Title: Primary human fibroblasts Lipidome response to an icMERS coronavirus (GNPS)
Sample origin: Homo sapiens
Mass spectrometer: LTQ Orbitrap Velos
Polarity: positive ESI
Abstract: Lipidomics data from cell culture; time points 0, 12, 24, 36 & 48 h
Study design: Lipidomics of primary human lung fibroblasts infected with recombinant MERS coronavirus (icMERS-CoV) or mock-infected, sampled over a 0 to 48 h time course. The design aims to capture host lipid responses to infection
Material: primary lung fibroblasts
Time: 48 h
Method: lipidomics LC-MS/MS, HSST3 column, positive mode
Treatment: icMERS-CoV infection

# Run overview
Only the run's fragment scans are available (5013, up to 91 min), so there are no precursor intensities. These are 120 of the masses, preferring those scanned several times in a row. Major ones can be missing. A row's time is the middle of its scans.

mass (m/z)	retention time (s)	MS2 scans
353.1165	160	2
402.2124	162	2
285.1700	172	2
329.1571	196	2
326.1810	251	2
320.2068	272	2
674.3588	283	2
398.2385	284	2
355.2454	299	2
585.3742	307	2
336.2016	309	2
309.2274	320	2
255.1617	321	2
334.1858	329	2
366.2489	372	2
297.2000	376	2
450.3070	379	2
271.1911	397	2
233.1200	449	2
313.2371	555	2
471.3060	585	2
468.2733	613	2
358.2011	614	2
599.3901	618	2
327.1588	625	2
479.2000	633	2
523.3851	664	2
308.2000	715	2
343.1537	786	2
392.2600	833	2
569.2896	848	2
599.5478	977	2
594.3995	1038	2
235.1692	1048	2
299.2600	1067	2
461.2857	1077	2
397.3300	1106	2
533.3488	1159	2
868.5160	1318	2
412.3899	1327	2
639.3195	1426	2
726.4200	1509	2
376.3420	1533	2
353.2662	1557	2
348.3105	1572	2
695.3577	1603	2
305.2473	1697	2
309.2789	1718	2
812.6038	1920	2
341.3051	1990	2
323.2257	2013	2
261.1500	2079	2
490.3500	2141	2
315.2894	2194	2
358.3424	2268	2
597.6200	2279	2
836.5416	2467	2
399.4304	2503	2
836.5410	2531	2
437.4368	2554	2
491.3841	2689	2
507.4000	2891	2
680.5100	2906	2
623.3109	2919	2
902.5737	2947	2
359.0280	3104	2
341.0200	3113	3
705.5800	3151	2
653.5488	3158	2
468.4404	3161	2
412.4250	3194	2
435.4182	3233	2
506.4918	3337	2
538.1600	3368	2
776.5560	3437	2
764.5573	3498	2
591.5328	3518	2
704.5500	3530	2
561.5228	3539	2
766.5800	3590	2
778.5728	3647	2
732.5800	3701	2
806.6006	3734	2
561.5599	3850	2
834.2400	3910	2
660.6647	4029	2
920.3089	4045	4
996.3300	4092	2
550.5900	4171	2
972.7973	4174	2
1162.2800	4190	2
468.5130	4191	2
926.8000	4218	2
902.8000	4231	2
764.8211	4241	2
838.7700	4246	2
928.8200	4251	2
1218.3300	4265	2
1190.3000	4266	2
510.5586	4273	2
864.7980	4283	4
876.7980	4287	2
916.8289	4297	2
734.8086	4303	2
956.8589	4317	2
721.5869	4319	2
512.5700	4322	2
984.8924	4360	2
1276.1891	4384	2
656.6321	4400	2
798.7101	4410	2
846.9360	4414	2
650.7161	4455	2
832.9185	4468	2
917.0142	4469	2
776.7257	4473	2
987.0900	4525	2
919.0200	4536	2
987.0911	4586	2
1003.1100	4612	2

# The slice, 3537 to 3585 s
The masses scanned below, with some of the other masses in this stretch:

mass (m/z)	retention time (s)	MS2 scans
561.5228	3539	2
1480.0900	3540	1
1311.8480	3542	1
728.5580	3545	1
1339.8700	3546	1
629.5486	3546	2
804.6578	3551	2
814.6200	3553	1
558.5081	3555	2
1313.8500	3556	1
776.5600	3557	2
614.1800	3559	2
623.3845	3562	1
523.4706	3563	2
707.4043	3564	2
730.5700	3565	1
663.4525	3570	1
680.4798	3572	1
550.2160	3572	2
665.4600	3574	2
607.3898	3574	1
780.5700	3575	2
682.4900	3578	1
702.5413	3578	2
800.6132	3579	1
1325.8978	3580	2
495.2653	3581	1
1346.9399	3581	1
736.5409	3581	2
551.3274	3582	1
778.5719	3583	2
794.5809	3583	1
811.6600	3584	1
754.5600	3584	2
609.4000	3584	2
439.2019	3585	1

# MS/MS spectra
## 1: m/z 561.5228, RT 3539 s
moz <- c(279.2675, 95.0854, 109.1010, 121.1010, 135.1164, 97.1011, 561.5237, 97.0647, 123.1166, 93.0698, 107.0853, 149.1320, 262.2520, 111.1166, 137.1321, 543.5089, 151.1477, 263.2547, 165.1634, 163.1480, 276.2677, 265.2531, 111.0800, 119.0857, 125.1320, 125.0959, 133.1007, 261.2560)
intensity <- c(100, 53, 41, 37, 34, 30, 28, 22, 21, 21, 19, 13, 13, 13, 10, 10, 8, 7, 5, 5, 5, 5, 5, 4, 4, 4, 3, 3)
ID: Ion C37H69O3+, likely [M+H]+ of C37H68O3; structure open. Confidence 0.81.
Fragment ions: 93.0698 C7H9+ | 95.0854 C7H11+ | 97.0647 C6H9O+ | 97.1011 C7H13+ | 107.0853 C8H11+ | 109.1010 C8H13+ | 111.0800 C7H11O+ | 111.1166 C8H15+ | 119.0857 C9H11+ | 121.1010 C9H13+ | 123.1166 C9H15+ | 125.1320 C9H17+ | 135.1164 C10H15+ | 137.1321 C10H17+ | 149.1320 C11H17+ | 151.1477 C11H19+ | 163.1480 C12H19+ | 165.1634 C12H21+ | 265.2531 C18H33O+ | 279.2675 C19H35O+ | 543.5089 C37H67O2+ loss of H2O | 561.5237 precursor

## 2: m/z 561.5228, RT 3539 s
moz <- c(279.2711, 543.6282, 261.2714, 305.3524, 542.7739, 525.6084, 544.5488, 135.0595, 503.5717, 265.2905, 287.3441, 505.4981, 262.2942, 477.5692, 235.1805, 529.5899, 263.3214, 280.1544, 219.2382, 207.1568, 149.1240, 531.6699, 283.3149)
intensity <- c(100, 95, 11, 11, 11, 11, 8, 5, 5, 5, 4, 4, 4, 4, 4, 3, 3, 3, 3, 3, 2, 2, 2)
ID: Ion formula probably C37H69O3+. A better scan would help confirm this. Much of the strong signal is not assigned to this ion.

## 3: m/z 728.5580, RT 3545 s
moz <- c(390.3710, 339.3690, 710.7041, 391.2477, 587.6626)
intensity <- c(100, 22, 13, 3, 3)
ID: A weak lead: PE 36:1, C41H80NO8P, [M+H-H2O]+. A better scan would help confirm this. Confidence 0.67.
Fragment ions: 390.3710 C26H48NO+

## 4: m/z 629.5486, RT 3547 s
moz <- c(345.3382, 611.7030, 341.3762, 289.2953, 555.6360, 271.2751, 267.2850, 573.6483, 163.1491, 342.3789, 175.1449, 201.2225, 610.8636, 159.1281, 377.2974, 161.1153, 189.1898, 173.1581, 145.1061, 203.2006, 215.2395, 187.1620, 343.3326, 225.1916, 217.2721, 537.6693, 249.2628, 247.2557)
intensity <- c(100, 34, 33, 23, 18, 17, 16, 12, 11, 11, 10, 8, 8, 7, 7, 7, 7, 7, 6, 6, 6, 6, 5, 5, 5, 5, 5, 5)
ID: Ion formula probably C41H73O4+. Confidence 0.69.
Fragment ions: 163.1491 C12H19+ | 201.2225 C13H29O+ | 203.2006 C12H27O2+ | 341.3762 C23H49O+ | 343.3326 C25H43+ | 345.3382 C21H45O3+

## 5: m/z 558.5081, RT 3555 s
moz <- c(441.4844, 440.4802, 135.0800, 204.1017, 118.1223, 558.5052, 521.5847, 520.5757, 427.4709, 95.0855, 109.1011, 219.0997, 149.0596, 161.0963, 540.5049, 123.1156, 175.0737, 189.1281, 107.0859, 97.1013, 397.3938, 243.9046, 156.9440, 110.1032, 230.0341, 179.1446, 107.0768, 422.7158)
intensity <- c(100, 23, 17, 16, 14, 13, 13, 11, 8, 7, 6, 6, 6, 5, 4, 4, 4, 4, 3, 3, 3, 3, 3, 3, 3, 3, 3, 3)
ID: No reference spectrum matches. No confident formula. Fragments with one fitting formula: 118.1223 C6H16NO+, 109.1011 C8H13+, 95.0855 C7H11+.

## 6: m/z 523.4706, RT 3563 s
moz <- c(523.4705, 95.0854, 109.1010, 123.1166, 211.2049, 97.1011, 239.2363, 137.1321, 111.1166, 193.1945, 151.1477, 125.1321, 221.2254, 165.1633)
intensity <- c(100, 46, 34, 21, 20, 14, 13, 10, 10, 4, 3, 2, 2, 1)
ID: Ion formula probably C33H63O4+.
Fragment ions: 95.0854 C7H11+ | 97.1011 C7H13+ | 109.1010 C8H13+ | 111.1166 C8H15+ | 123.1166 C9H15+ | 125.1321 C9H17+ | 137.1321 C10H17+ | 151.1477 C11H19+ | 193.1945 C14H25+ | 211.2049 C14H27O+ | 221.2254 C16H29+ | 239.2363 C16H31O+ | 523.4705 precursor

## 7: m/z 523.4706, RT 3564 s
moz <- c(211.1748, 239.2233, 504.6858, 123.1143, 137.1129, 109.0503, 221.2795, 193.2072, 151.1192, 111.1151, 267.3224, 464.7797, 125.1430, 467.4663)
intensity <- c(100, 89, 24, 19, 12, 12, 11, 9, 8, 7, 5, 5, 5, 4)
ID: Composition C33H63O4+; not identified further. A better scan would help confirm this.

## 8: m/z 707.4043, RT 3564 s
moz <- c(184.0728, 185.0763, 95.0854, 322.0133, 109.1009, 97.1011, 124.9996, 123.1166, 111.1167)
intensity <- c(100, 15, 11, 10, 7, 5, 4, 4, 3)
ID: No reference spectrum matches. No confident formula. Fragments with one fitting formula: 109.1009 C8H13+, 97.1011 C7H13+, 95.0854 C7H11+.

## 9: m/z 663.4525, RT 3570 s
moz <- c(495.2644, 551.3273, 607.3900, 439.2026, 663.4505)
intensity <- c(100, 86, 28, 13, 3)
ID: Likely Tris(2,4-di-tert-butylphenyl)phosphate, CC(C)(C)c1ccc(OP(=O)(Oc2ccc(C(C)(C)C)cc2C(C)(C)C)Oc2ccc(C(C)(C)C)cc2C(C)(C)C)c(C(C)(C)C)c1 or a close isomer (C42H63O4P, [M+H]+). Confidence 0.75. Likely class: Organic phosphoric acids and derivatives.
Fragment ions: 439.2026 C26H32O4P+ | 495.2644 C30H40O4P+ loss of C12H24 | 551.3273 C34H48O4P+ loss of C8H16 | 607.3900 C38H56O4P+ loss of C4H8 | 663.4505 precursor
Structure candidates for C42H63O4P [M+H]+, most likely first: Tris(2,4-di-tert-butylphenyl)phosphate, CC(C)(C)c1ccc(OP(=O)(Oc2ccc(C(C)(C)C)cc2C(C)(C)C)Oc2ccc(C(C)(C)C)cc2C(C)(C)C)c(C(C)(C)C)c1: 0.40 | tris(3,5-ditert-butylphenyl) phosphate, CC(C)(C)c1cc(OP(=O)(Oc2cc(C(C)(C)C)cc(C(C)(C)C)c2)Oc2cc(C(C)(C)C)cc(C(C)(C)C)c2)cc(C(C)(C)C)c1: 0.04 | not listed: 0.56

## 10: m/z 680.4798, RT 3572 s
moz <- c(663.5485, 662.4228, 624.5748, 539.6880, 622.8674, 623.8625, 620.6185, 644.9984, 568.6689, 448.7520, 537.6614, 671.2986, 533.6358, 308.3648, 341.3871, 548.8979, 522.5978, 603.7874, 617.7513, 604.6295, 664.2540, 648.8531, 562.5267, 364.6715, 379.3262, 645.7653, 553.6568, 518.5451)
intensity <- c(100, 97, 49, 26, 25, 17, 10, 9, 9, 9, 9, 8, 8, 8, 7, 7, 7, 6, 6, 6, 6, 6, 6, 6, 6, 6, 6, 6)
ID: Ion formula probably C42H67NO4P+. This ion alone may not settle the call. Much of the strong signal is not assigned to this ion.

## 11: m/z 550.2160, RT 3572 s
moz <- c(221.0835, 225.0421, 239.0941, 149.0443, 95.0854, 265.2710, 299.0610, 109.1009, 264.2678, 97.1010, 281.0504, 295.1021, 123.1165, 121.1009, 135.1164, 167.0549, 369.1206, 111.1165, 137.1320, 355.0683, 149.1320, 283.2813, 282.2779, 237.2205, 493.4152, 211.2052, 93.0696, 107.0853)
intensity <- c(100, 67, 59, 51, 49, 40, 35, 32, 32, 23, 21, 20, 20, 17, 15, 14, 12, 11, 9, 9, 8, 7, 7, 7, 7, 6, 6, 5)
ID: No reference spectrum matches. No confident formula. Fragments with one fitting formula: 149.1320 C11H17+, 137.1320 C10H17+, 135.1164 C10H15+, 123.1165 C9H15+, 121.1009 C9H13+, 111.1165 C8H15+, 109.1009 C8H13+, 107.0853 C8H11+, 97.1010 C7H13+, 95.0854 C7H11+, 93.0696 C7H9+.

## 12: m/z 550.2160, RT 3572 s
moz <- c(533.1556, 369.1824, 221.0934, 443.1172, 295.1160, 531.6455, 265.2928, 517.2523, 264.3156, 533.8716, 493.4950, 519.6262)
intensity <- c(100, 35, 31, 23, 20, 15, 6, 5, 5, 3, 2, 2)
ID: Likely siloxane background ion. A better scan would help confirm this. Confidence 0.93.

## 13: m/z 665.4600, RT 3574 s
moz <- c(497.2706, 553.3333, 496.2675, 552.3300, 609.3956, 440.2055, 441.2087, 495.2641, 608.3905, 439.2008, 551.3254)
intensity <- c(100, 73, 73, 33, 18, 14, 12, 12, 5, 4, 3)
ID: Ion formula probably C42H64O4P+. What was isolated is the M+2 isotope of that ion.

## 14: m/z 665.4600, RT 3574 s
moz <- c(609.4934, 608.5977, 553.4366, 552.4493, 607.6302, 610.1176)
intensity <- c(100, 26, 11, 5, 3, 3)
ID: Ion formula probably C42H64O4P+. What was isolated is the M+2 isotope of that ion.

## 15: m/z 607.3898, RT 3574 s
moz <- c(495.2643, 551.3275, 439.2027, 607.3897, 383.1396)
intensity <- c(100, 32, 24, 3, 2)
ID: Ion C38H56O4P+, likely [M+H]+ of C38H55O4P; structure open. Confidence 0.88. Likely class: Organic phosphoric acids and derivatives.
Fragment ions: 439.2027 C26H32O4P+ loss of C12H24 | 495.2643 C30H40O4P+ loss of C8H16 | 551.3275 C34H48O4P+ loss of C4H8 | 607.3897 precursor
Structure candidates for C38H55O4P [M+H]+, most likely first: CC(C)(C)c1ccc(OP(=O)(Oc2ccc(C(C)(C)C)cc2C(C)(C)C)Oc2ccc(C(C)(C)C)cc2C(C)(C)C)cc1 (in silico): 0.16 | (2-tert-butylphenyl) bis(2,4-ditert-butylphenyl) phosphate, CC(C)(C)c1ccc(OP(=O)(Oc2ccccc2C(C)(C)C)Oc2ccc(C(C)(C)C)cc2C(C)(C)C)c(C(C)(C)C)c1: 0.04 | not listed: 0.80

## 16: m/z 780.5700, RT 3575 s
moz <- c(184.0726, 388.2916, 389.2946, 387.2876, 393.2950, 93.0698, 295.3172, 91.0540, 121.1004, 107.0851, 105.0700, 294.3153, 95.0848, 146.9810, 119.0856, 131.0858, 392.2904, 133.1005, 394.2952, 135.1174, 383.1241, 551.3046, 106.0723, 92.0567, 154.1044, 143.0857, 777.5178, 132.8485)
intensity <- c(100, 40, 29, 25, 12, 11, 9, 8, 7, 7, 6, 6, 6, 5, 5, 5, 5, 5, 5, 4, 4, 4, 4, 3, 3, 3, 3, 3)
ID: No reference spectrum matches. No confident formula. Fragments with one fitting formula: 131.0858 C10H11+, 119.0856 C9H11+, 107.0851 C8H11+, 105.0700 C8H9+, 93.0698 C7H9+, 91.0540 C7H7+.

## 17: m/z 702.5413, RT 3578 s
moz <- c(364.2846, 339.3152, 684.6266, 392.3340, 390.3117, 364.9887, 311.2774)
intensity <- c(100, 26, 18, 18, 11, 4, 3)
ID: A weak lead: PE 34:0, C39H78NO8P, [M+H-H2O]+. Confidence 0.62.
Fragment ions: 364.2846 C22H38NO3+ | 390.3117 C21H45NO3P+

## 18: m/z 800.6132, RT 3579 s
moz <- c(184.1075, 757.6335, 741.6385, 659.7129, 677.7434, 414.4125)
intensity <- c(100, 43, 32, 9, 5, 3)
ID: Ion formula probably C45H87NO8P+. A better scan would help confirm this. Confidence 0.69.

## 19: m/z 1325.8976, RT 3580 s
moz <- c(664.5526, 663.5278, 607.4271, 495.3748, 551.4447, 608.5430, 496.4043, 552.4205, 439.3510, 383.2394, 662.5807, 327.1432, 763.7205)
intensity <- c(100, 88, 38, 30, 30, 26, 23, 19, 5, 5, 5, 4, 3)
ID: Ion formula probably C84H127O8P2+. This ion alone may not settle the call. Much of the strong signal is not assigned to this ion.

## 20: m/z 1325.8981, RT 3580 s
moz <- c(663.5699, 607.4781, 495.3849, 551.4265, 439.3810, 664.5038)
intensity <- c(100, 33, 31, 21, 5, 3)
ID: Ion formula probably C84H127O8P2+. This ion alone may not settle the call. Much of the strong signal is not assigned to this ion.

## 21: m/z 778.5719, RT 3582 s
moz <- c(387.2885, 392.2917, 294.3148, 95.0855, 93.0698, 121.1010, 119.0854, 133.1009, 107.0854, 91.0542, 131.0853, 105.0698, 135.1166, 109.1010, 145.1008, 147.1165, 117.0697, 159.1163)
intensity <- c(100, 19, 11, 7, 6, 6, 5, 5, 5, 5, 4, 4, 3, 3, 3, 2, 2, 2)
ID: Composition C45H81NO7P+; not identified further. Confidence 1.00. Likely class: Glycerophospholipids.
Fragment ions: 91.0542 C7H7+ | 93.0698 C7H9+ | 95.0855 C7H11+ | 105.0698 C8H9+ | 107.0854 C8H11+ | 119.0854 C9H11+ | 121.1010 C9H13+ | 131.0853 C10H11+ | 133.1009 C10H13+ | 294.3148 C20H40N+ | 387.2885 C25H39O3+

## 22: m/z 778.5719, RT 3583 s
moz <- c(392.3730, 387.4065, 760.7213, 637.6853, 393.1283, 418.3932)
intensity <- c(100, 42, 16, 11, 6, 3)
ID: Ion formula probably C45H81NO7P+. Much of the strong signal is not assigned to this ion.

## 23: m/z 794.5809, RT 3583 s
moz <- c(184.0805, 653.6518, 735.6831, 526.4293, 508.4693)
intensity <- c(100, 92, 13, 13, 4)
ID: Ion formula probably C44H86KNO6P+. This ion alone may not settle the call.

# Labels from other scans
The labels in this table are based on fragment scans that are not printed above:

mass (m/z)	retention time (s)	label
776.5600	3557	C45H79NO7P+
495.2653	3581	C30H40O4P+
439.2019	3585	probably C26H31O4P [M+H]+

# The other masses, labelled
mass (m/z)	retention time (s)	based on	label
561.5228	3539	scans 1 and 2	probably C37H68O3 [M+H]+
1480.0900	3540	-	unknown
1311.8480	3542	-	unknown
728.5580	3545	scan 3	tentatively PE 36:1, C41H80NO8P [M+H-H2O]+
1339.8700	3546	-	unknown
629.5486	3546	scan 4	tentatively C41H73O4+
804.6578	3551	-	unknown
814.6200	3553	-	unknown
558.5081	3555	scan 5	unknown
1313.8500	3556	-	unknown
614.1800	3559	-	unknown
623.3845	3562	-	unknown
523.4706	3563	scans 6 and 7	tentatively C33H63O4+
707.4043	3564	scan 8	unknown
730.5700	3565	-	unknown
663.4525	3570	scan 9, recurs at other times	likely Tris(2,4-di-tert-butylphenyl)phosphate or an isomer, C42H63O4P [M+H]+, usually a lab contaminant (perhaps background, or a peak's tail)
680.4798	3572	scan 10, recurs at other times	tentatively C42H67NO4P+ (the spectrum may be mixed) (perhaps background, or a peak's tail)
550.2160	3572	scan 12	probably a siloxane background ion
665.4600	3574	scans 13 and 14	perhaps an isotope peak of C42H64O4P+
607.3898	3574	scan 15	probably C38H55O4P [M+H]+
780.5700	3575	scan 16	unknown
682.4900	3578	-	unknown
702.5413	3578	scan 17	tentatively PE 34:0, C39H78NO8P [M+H-H2O]+
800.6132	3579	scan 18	tentatively C45H87NO8P+
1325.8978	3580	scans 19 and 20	tentatively C84H127O8P2+ (the spectrum may be mixed)
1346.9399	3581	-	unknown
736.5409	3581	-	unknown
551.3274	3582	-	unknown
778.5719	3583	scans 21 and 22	C45H81NO7P+
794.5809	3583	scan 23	tentatively C44H86KNO6P+
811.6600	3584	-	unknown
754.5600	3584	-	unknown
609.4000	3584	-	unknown